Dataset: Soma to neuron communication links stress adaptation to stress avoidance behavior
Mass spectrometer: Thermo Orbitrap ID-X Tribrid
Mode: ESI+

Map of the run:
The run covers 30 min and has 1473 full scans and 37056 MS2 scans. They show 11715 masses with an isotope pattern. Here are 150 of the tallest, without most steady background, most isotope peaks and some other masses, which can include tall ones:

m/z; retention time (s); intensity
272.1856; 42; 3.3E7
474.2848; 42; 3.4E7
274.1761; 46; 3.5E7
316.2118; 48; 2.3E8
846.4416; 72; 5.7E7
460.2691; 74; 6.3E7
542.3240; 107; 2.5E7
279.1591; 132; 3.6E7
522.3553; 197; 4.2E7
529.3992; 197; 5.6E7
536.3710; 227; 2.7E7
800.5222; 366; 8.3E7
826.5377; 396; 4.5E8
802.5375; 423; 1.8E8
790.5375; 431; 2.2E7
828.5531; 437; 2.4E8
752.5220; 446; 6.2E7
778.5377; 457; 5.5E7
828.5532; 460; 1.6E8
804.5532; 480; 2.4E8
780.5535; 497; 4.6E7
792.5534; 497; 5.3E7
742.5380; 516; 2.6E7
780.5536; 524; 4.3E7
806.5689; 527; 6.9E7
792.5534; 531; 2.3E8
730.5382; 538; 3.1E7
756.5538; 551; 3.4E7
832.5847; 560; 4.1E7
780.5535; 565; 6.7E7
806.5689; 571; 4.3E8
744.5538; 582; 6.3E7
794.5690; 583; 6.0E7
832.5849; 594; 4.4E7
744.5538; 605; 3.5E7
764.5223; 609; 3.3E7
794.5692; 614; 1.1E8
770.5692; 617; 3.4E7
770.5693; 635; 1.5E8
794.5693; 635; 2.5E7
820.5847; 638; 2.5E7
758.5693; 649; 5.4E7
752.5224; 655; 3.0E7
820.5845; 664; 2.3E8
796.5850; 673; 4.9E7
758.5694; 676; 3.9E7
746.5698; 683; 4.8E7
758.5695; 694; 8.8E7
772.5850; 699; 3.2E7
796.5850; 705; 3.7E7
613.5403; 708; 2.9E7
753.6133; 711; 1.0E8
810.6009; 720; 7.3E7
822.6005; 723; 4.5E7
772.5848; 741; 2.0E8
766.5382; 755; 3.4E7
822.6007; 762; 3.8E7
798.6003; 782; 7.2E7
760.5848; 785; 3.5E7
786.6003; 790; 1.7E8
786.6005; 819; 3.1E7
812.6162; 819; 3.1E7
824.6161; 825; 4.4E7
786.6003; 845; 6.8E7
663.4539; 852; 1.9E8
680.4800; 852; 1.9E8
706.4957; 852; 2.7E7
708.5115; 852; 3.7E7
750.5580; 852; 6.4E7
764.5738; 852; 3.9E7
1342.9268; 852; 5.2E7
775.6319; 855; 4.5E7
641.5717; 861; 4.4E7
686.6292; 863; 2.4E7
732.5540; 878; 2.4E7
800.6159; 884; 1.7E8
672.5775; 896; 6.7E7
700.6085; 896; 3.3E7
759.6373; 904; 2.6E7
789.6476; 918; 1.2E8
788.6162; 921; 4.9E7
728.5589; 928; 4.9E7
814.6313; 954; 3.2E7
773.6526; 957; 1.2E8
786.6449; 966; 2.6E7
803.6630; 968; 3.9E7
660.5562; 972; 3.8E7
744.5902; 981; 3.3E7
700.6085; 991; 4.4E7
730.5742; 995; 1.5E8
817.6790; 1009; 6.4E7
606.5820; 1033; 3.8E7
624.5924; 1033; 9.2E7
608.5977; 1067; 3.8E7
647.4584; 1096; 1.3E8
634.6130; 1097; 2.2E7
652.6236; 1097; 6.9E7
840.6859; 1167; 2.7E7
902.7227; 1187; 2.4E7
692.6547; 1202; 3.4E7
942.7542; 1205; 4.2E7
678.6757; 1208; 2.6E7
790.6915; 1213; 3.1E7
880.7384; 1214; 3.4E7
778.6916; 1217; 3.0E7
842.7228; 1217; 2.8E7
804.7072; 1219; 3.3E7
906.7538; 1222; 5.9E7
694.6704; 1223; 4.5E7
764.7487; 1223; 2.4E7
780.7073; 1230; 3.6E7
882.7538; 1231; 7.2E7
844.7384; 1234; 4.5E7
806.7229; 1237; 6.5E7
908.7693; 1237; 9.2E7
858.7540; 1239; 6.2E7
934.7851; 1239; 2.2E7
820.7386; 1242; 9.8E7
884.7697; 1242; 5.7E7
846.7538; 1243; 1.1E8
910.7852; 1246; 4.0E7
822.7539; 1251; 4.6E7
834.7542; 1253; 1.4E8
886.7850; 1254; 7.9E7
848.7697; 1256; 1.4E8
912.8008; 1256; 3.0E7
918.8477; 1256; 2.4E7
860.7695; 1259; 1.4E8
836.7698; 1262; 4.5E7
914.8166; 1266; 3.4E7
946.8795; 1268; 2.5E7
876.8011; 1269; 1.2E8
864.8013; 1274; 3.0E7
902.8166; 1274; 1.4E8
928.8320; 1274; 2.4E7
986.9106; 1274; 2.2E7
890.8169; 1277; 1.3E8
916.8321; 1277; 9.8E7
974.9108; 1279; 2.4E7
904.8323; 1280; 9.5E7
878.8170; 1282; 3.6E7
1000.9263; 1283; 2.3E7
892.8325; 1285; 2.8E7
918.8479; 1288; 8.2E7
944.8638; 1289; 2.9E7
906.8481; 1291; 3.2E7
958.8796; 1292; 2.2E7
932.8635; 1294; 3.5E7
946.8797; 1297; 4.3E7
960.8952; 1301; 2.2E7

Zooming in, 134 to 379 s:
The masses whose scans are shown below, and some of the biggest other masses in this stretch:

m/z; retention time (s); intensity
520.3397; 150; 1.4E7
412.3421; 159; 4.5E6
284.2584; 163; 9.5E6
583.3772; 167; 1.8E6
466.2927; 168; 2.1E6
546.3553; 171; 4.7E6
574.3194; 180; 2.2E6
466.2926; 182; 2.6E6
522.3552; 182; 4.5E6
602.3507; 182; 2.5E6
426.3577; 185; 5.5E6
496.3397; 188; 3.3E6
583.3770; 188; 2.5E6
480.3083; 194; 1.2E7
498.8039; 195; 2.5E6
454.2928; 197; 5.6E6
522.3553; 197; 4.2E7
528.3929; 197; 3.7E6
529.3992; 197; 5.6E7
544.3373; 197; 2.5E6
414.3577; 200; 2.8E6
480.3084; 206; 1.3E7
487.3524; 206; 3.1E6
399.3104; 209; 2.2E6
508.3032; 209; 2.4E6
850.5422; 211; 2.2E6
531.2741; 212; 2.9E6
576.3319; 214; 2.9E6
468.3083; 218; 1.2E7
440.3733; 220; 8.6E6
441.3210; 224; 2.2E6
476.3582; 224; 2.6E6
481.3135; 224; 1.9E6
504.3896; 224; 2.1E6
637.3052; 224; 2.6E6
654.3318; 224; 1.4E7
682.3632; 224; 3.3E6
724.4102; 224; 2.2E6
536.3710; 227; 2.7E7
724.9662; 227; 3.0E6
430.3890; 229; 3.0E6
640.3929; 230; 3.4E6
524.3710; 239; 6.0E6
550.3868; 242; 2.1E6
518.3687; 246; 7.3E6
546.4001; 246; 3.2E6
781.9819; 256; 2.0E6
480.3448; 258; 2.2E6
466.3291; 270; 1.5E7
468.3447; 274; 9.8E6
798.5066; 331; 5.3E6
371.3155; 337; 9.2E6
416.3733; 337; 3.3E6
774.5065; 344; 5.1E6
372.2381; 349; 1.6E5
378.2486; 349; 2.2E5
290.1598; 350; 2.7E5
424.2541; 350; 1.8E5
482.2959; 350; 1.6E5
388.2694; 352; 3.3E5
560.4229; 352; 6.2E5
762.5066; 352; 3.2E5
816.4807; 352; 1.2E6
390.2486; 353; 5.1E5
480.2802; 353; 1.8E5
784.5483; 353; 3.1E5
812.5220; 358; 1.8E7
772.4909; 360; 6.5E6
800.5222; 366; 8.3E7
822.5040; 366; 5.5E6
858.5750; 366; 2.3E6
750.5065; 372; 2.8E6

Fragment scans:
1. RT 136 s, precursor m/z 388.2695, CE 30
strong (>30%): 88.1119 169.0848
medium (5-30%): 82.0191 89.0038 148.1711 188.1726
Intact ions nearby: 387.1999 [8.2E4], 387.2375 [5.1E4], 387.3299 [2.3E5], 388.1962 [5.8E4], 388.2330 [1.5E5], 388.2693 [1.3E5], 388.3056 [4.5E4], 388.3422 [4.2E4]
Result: Ion formula probably C20H38NO6+. The spectrum may be mixed.

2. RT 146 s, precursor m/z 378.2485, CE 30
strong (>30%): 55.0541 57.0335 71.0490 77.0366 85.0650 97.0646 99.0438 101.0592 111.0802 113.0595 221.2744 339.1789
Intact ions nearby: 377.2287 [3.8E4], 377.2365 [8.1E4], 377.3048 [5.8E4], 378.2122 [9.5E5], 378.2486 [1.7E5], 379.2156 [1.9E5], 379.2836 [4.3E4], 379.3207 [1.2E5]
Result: Assigned ions: 99.0438 C5H7O2+, 97.0646 C6H9O+, 57.0335 C3H5O+. Ion formula C18H36NO7+; adduct and structure open.

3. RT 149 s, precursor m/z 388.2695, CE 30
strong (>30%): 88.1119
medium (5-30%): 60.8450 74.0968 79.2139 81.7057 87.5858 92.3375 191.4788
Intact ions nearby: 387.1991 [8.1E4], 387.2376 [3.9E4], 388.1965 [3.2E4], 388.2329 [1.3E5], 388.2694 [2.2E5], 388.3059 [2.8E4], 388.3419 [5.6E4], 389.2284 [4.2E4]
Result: Ion formula probably C20H38NO6+. This scan alone may not settle the call. The spectrum may be mixed.

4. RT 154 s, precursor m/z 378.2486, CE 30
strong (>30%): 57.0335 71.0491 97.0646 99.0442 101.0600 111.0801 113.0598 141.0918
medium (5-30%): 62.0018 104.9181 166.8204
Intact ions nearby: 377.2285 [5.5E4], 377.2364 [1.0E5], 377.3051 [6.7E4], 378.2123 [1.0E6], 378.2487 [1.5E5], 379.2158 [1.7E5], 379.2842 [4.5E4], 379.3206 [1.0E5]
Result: Ion formula C18H36NO7+; adduct and structure open.

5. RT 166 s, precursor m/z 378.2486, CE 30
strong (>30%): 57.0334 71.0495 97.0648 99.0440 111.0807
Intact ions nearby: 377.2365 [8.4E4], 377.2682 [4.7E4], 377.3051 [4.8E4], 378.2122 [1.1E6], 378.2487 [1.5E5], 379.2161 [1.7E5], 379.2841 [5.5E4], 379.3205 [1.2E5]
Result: Assigned ions: 111.0807 C7H11O+, 99.0440 C5H7O2+, 97.0648 C6H9O+, 71.0495 C4H7O+, 57.0334 C3H5O+. Ion formula C18H36NO7+; adduct and structure open.

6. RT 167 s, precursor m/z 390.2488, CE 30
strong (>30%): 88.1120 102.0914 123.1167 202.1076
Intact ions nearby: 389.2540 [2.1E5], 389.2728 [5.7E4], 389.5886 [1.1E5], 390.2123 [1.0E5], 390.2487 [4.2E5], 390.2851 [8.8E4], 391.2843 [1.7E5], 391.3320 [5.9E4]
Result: Ion formula probably C19H36NO7+. This scan alone may not settle the call.

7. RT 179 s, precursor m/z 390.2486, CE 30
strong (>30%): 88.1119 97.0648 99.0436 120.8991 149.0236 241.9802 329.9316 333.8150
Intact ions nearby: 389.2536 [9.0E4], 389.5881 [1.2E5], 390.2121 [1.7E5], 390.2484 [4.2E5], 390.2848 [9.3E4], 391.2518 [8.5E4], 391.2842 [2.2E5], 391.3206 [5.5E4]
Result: Fragment formulas: 149.0236 C8H5O3+, 99.0436 C5H7O2+, 97.0648 C6H9O+, 88.1119 C5H14N+. Ion formula probably C19H36NO7+.

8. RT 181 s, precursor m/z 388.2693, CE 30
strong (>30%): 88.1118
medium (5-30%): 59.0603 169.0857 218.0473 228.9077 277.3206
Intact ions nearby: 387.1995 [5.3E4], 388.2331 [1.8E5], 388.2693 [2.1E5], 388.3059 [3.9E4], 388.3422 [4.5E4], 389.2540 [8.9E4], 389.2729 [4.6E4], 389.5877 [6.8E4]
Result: Ion formula probably C20H38NO6+. This scan alone may not settle the call. The spectrum may be mixed.

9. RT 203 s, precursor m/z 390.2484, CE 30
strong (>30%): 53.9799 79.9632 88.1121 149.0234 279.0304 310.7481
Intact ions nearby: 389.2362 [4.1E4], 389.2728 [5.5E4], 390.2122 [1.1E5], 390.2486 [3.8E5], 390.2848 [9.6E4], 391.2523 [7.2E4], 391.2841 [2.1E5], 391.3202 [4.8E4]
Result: Ion formula probably C19H36NO7+. This scan alone may not settle the call. Some main peaks are unassigned, so the spectrum may be mixed.

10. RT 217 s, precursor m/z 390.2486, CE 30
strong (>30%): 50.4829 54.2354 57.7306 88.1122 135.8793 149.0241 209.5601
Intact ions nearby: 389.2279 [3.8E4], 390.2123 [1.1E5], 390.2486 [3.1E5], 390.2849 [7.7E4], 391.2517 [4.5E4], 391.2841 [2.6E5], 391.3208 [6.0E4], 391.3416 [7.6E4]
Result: Ion formula probably C19H36NO7+. This scan alone may not settle the call. Some main peaks are unassigned, so the spectrum may be mixed.

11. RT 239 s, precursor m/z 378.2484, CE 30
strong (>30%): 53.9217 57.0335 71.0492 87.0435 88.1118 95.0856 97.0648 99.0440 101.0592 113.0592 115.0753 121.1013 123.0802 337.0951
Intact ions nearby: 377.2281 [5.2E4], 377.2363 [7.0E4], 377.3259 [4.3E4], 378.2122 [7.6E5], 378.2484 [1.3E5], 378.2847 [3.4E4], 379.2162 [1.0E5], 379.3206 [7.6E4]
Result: Ion formula C18H36NO7+; adduct and structure open.

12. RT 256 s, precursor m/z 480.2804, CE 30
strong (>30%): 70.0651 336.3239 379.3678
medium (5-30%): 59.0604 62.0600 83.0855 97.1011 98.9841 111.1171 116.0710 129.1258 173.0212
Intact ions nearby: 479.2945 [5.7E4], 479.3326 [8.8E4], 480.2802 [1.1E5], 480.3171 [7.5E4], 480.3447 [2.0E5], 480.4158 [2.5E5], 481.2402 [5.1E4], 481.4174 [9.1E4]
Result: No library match. No formula scored well. Fragments with one fitting formula: 111.1171 C8H15+, 97.1011 C7H13+, 83.0855 C6H11+, 70.0651 C4H8N+, 62.0600 C2H8NO+. Possible markers: 70.0651 (proline immonium). The spectrum may be mixed.

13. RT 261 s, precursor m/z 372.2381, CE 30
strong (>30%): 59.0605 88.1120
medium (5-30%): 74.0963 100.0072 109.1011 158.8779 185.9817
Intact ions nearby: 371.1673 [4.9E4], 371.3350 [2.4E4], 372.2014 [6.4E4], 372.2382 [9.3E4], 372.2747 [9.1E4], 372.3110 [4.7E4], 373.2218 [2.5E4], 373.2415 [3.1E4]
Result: Ion formula probably C19H34NO6+. Another ion of the same compound would help confirm this. The spectrum may be mixed.

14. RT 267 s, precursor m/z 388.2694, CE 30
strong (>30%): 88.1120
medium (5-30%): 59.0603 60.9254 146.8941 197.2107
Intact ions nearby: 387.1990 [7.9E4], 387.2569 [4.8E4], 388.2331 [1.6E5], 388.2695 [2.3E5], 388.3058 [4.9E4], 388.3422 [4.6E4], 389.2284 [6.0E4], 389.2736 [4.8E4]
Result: Ion formula probably C20H38NO6+. This scan alone may not settle the call. The spectrum may be mixed.

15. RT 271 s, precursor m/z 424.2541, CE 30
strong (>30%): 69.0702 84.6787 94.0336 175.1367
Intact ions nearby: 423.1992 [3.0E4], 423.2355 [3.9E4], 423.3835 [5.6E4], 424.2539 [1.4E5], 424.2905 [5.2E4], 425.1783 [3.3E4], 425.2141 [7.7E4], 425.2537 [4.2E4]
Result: Ion formula probably C19H38NO9+. Another ion of the same compound would help confirm this. The spectrum may be mixed.

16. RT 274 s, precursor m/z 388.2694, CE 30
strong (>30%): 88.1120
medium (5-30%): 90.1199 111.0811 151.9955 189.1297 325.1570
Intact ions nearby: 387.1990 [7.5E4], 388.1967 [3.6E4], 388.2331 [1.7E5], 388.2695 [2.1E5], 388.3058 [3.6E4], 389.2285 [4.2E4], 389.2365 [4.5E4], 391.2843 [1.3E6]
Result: Peaks explained: 111.0811 C7H11O+, 88.1120 C5H14N+. Ion formula probably C20H38NO6+. The spectrum may be mixed.

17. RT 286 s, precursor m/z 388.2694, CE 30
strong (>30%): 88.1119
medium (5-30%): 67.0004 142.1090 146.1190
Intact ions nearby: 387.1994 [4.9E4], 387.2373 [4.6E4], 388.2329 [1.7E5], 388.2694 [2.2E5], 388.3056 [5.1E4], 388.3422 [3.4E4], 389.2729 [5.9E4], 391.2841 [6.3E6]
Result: Ion formula probably C20H38NO6+. Another ion of the same compound would help confirm this. The spectrum may be mixed.

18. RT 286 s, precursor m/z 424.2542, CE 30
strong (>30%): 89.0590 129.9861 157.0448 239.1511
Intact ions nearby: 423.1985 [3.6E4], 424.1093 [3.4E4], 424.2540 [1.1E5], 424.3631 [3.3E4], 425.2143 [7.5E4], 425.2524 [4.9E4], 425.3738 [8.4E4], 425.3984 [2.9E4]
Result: Ion formula probably C19H38NO9+. Another ion of the same compound would help confirm this. The spectrum may be mixed.

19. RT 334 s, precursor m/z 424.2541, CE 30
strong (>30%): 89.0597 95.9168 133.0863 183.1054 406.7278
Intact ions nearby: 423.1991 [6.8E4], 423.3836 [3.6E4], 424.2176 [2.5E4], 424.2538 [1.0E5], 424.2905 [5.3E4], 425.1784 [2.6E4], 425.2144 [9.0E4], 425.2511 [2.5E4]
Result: Ion formula probably C19H38NO9+. Another ion of the same compound would help confirm this.

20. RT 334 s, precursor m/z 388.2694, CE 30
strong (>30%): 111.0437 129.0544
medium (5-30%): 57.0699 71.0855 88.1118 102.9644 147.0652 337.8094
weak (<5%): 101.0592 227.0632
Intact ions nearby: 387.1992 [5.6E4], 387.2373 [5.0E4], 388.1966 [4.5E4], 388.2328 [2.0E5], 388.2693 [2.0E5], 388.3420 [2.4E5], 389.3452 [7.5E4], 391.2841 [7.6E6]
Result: Fragment formulas: 147.0652 C6H11O4+, 129.0544 C6H9O3+, 111.0437 C6H7O2+, 71.0855 C5H11+. Ion formula probably C20H38NO6+. The spectrum may be mixed.

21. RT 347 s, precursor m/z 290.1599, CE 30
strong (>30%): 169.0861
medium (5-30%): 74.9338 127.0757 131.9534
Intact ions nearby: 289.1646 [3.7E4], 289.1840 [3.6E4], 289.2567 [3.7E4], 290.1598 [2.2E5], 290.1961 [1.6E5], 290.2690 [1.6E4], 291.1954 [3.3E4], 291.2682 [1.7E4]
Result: Peaks explained: 169.0861 C9H13O3+, 127.0757 C7H11O2+. Ion formula probably C13H24NO6+.

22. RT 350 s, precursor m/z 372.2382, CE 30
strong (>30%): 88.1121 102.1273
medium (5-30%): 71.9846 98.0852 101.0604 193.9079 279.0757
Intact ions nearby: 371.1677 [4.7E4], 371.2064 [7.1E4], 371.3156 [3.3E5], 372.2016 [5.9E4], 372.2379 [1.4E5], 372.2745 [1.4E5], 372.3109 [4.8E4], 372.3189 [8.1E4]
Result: Ion formula probably C19H34NO6+. This scan alone may not settle the call. The spectrum may be mixed.

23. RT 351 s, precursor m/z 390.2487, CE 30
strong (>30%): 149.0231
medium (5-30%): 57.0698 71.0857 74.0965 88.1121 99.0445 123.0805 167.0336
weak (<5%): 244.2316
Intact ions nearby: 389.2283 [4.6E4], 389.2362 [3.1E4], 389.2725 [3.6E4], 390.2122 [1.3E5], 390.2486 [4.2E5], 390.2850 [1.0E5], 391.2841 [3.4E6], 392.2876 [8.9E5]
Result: Ion formula probably C19H36NO7+. Another ion of the same compound would help confirm this.

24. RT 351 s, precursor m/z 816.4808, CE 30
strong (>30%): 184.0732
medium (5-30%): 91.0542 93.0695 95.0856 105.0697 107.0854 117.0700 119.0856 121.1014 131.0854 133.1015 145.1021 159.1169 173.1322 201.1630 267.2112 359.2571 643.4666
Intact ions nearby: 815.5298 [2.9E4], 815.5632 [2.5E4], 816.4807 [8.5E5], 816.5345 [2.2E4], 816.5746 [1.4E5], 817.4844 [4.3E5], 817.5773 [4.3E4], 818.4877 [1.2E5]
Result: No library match. No formula scored well. Fragments with one fitting formula: 131.0854 C10H11+, 119.0856 C9H11+, 105.0697 C8H9+, 93.0695 C7H9+, 91.0542 C7H7+.

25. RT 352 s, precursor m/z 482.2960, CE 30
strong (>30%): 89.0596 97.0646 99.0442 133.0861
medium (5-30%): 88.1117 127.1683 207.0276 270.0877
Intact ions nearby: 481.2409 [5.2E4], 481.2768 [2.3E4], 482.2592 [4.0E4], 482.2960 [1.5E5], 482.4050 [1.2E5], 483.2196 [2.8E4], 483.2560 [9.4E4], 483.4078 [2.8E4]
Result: Ion formula C22H44NO10+; adduct and structure open. This scan alone may not settle the call. The spectrum may be mixed.

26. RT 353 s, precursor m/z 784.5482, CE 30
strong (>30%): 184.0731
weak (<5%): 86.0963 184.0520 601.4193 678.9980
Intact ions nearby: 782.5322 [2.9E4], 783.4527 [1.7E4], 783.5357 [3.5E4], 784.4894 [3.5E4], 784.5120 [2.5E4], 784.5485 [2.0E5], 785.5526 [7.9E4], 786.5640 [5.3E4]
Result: Ion formula probably C43H79NO9P+.

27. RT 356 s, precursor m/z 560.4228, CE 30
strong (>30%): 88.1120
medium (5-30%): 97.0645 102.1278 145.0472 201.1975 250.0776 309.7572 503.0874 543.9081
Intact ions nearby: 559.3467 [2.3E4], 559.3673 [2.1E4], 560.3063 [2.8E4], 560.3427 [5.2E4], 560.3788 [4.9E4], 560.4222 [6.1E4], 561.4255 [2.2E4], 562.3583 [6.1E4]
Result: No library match. Ranked ion formulas (unconfirmed): C34H59NO3P+, score 0.14. Fragments with one fitting formula: 102.1278 C6H16N+, 97.0645 C6H9O+, 88.1120 C5H14N+. The spectrum may be mixed.

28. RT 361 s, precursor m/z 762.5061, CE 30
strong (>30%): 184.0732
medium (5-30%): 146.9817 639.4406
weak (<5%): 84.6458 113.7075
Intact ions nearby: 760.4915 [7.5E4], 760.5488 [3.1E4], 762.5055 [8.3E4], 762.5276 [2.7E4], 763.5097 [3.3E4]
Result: Ion formula probably C43H73NO8P+.

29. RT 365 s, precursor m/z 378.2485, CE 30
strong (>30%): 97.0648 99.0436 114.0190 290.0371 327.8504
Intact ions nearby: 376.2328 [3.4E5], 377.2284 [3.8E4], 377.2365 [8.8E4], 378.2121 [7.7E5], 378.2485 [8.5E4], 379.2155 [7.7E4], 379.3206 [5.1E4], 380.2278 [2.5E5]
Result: Peaks explained: 114.0190 C4H4NO3+, 99.0436 C5H7O2+, 97.0648 C6H9O+. Ion formula C18H36NO7+; adduct and structure open.

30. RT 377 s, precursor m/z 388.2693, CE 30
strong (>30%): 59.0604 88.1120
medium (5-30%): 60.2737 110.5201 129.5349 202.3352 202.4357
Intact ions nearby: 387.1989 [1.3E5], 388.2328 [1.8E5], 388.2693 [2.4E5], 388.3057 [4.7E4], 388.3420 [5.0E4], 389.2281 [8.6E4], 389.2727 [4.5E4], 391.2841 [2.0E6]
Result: Ion formula probably C20H38NO6+. This scan alone may not settle the call. Some main peaks are unassigned, so the spectrum may be mixed. The spectrum may be mixed.

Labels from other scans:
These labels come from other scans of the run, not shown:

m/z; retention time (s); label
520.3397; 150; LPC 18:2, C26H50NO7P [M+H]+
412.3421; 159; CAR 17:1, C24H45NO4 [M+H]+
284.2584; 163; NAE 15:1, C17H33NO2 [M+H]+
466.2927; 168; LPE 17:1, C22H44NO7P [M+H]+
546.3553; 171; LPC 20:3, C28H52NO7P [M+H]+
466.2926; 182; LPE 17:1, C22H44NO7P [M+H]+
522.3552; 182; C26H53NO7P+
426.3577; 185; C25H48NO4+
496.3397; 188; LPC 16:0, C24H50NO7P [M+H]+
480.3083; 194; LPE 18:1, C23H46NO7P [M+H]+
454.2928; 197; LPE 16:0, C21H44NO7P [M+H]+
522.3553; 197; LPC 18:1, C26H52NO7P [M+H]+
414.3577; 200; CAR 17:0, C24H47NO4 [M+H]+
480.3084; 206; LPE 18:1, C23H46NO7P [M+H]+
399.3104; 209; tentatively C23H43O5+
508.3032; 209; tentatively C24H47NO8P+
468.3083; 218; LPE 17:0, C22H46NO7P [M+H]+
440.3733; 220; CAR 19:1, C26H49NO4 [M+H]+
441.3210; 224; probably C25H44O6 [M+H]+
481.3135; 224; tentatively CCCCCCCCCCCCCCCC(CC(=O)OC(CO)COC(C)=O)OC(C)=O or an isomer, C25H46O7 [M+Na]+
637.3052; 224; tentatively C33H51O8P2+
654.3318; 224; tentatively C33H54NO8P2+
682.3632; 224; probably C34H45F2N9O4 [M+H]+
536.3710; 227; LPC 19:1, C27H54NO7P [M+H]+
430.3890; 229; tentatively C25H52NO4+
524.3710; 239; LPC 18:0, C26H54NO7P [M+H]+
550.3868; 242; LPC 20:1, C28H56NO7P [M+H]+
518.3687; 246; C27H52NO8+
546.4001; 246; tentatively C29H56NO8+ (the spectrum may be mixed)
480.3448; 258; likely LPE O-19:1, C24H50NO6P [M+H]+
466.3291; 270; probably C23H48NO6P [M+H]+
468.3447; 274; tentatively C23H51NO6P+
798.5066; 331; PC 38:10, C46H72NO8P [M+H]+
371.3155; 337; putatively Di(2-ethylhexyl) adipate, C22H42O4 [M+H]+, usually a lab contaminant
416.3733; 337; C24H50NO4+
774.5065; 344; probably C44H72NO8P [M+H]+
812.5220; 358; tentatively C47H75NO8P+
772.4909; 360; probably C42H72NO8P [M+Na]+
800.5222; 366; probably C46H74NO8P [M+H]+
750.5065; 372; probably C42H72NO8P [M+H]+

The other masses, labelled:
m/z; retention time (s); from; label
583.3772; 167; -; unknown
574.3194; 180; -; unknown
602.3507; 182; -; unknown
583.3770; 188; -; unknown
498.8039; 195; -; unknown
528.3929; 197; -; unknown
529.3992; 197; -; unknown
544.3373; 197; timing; probably [M+Na]+ of the molecule that gives 522.3553 (LPC 18:1)
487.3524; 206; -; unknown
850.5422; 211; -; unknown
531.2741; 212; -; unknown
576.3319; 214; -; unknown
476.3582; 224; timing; probably [M+NH4]+ of the molecule that gives 481.3135 (C25H46O7)
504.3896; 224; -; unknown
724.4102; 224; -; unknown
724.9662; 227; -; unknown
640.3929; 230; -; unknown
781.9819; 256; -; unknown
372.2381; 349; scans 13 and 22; tentatively C19H34NO6+ (the spectrum may be mixed)
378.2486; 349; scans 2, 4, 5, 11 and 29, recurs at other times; C18H36NO7+ (perhaps background, or a peak's tail)
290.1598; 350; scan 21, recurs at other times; tentatively C13H24NO6+ (perhaps background, or a peak's tail)
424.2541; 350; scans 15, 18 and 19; tentatively C19H38NO9+ (the spectrum may be mixed)
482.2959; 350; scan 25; probably C22H44NO10+ (the spectrum may be mixed)
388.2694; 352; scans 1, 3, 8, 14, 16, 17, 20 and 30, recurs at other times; tentatively C20H38NO6+ (the spectrum may be mixed) (perhaps background, or a peak's tail)
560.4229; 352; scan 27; unknown
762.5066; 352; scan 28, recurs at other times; tentatively C43H73NO8P+ (perhaps background, or a peak's tail)
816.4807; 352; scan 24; unknown
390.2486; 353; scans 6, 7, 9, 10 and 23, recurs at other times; tentatively C19H36NO7+ (perhaps background, or a peak's tail)
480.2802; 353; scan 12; unknown
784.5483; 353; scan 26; tentatively C43H79NO9P+
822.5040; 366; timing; probably [M+Na]+ of the molecule that gives 800.5222 (C46H74NO8P)
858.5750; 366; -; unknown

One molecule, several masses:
- At 197 s, 2 masses probably come from one molecule, LPC 18:1 (C26H52NO7P): 522.3553 [M+H]+ and 544.3373 [M+Na]+.
- At 224 s, 2 masses probably come from one molecule, tentatively CCCCCCCCCCCCCCCC(CC(=O)OC(CO)COC(C)=O)OC(C)=O or an isomer (C25H46O7): 481.3135 [M+Na]+ and 476.3582 [M+NH4]+.
- At 366 s, 2 masses probably come from one molecule, C46H74NO8P: 800.5222 [M+H]+ and 822.5040 [M+Na]+.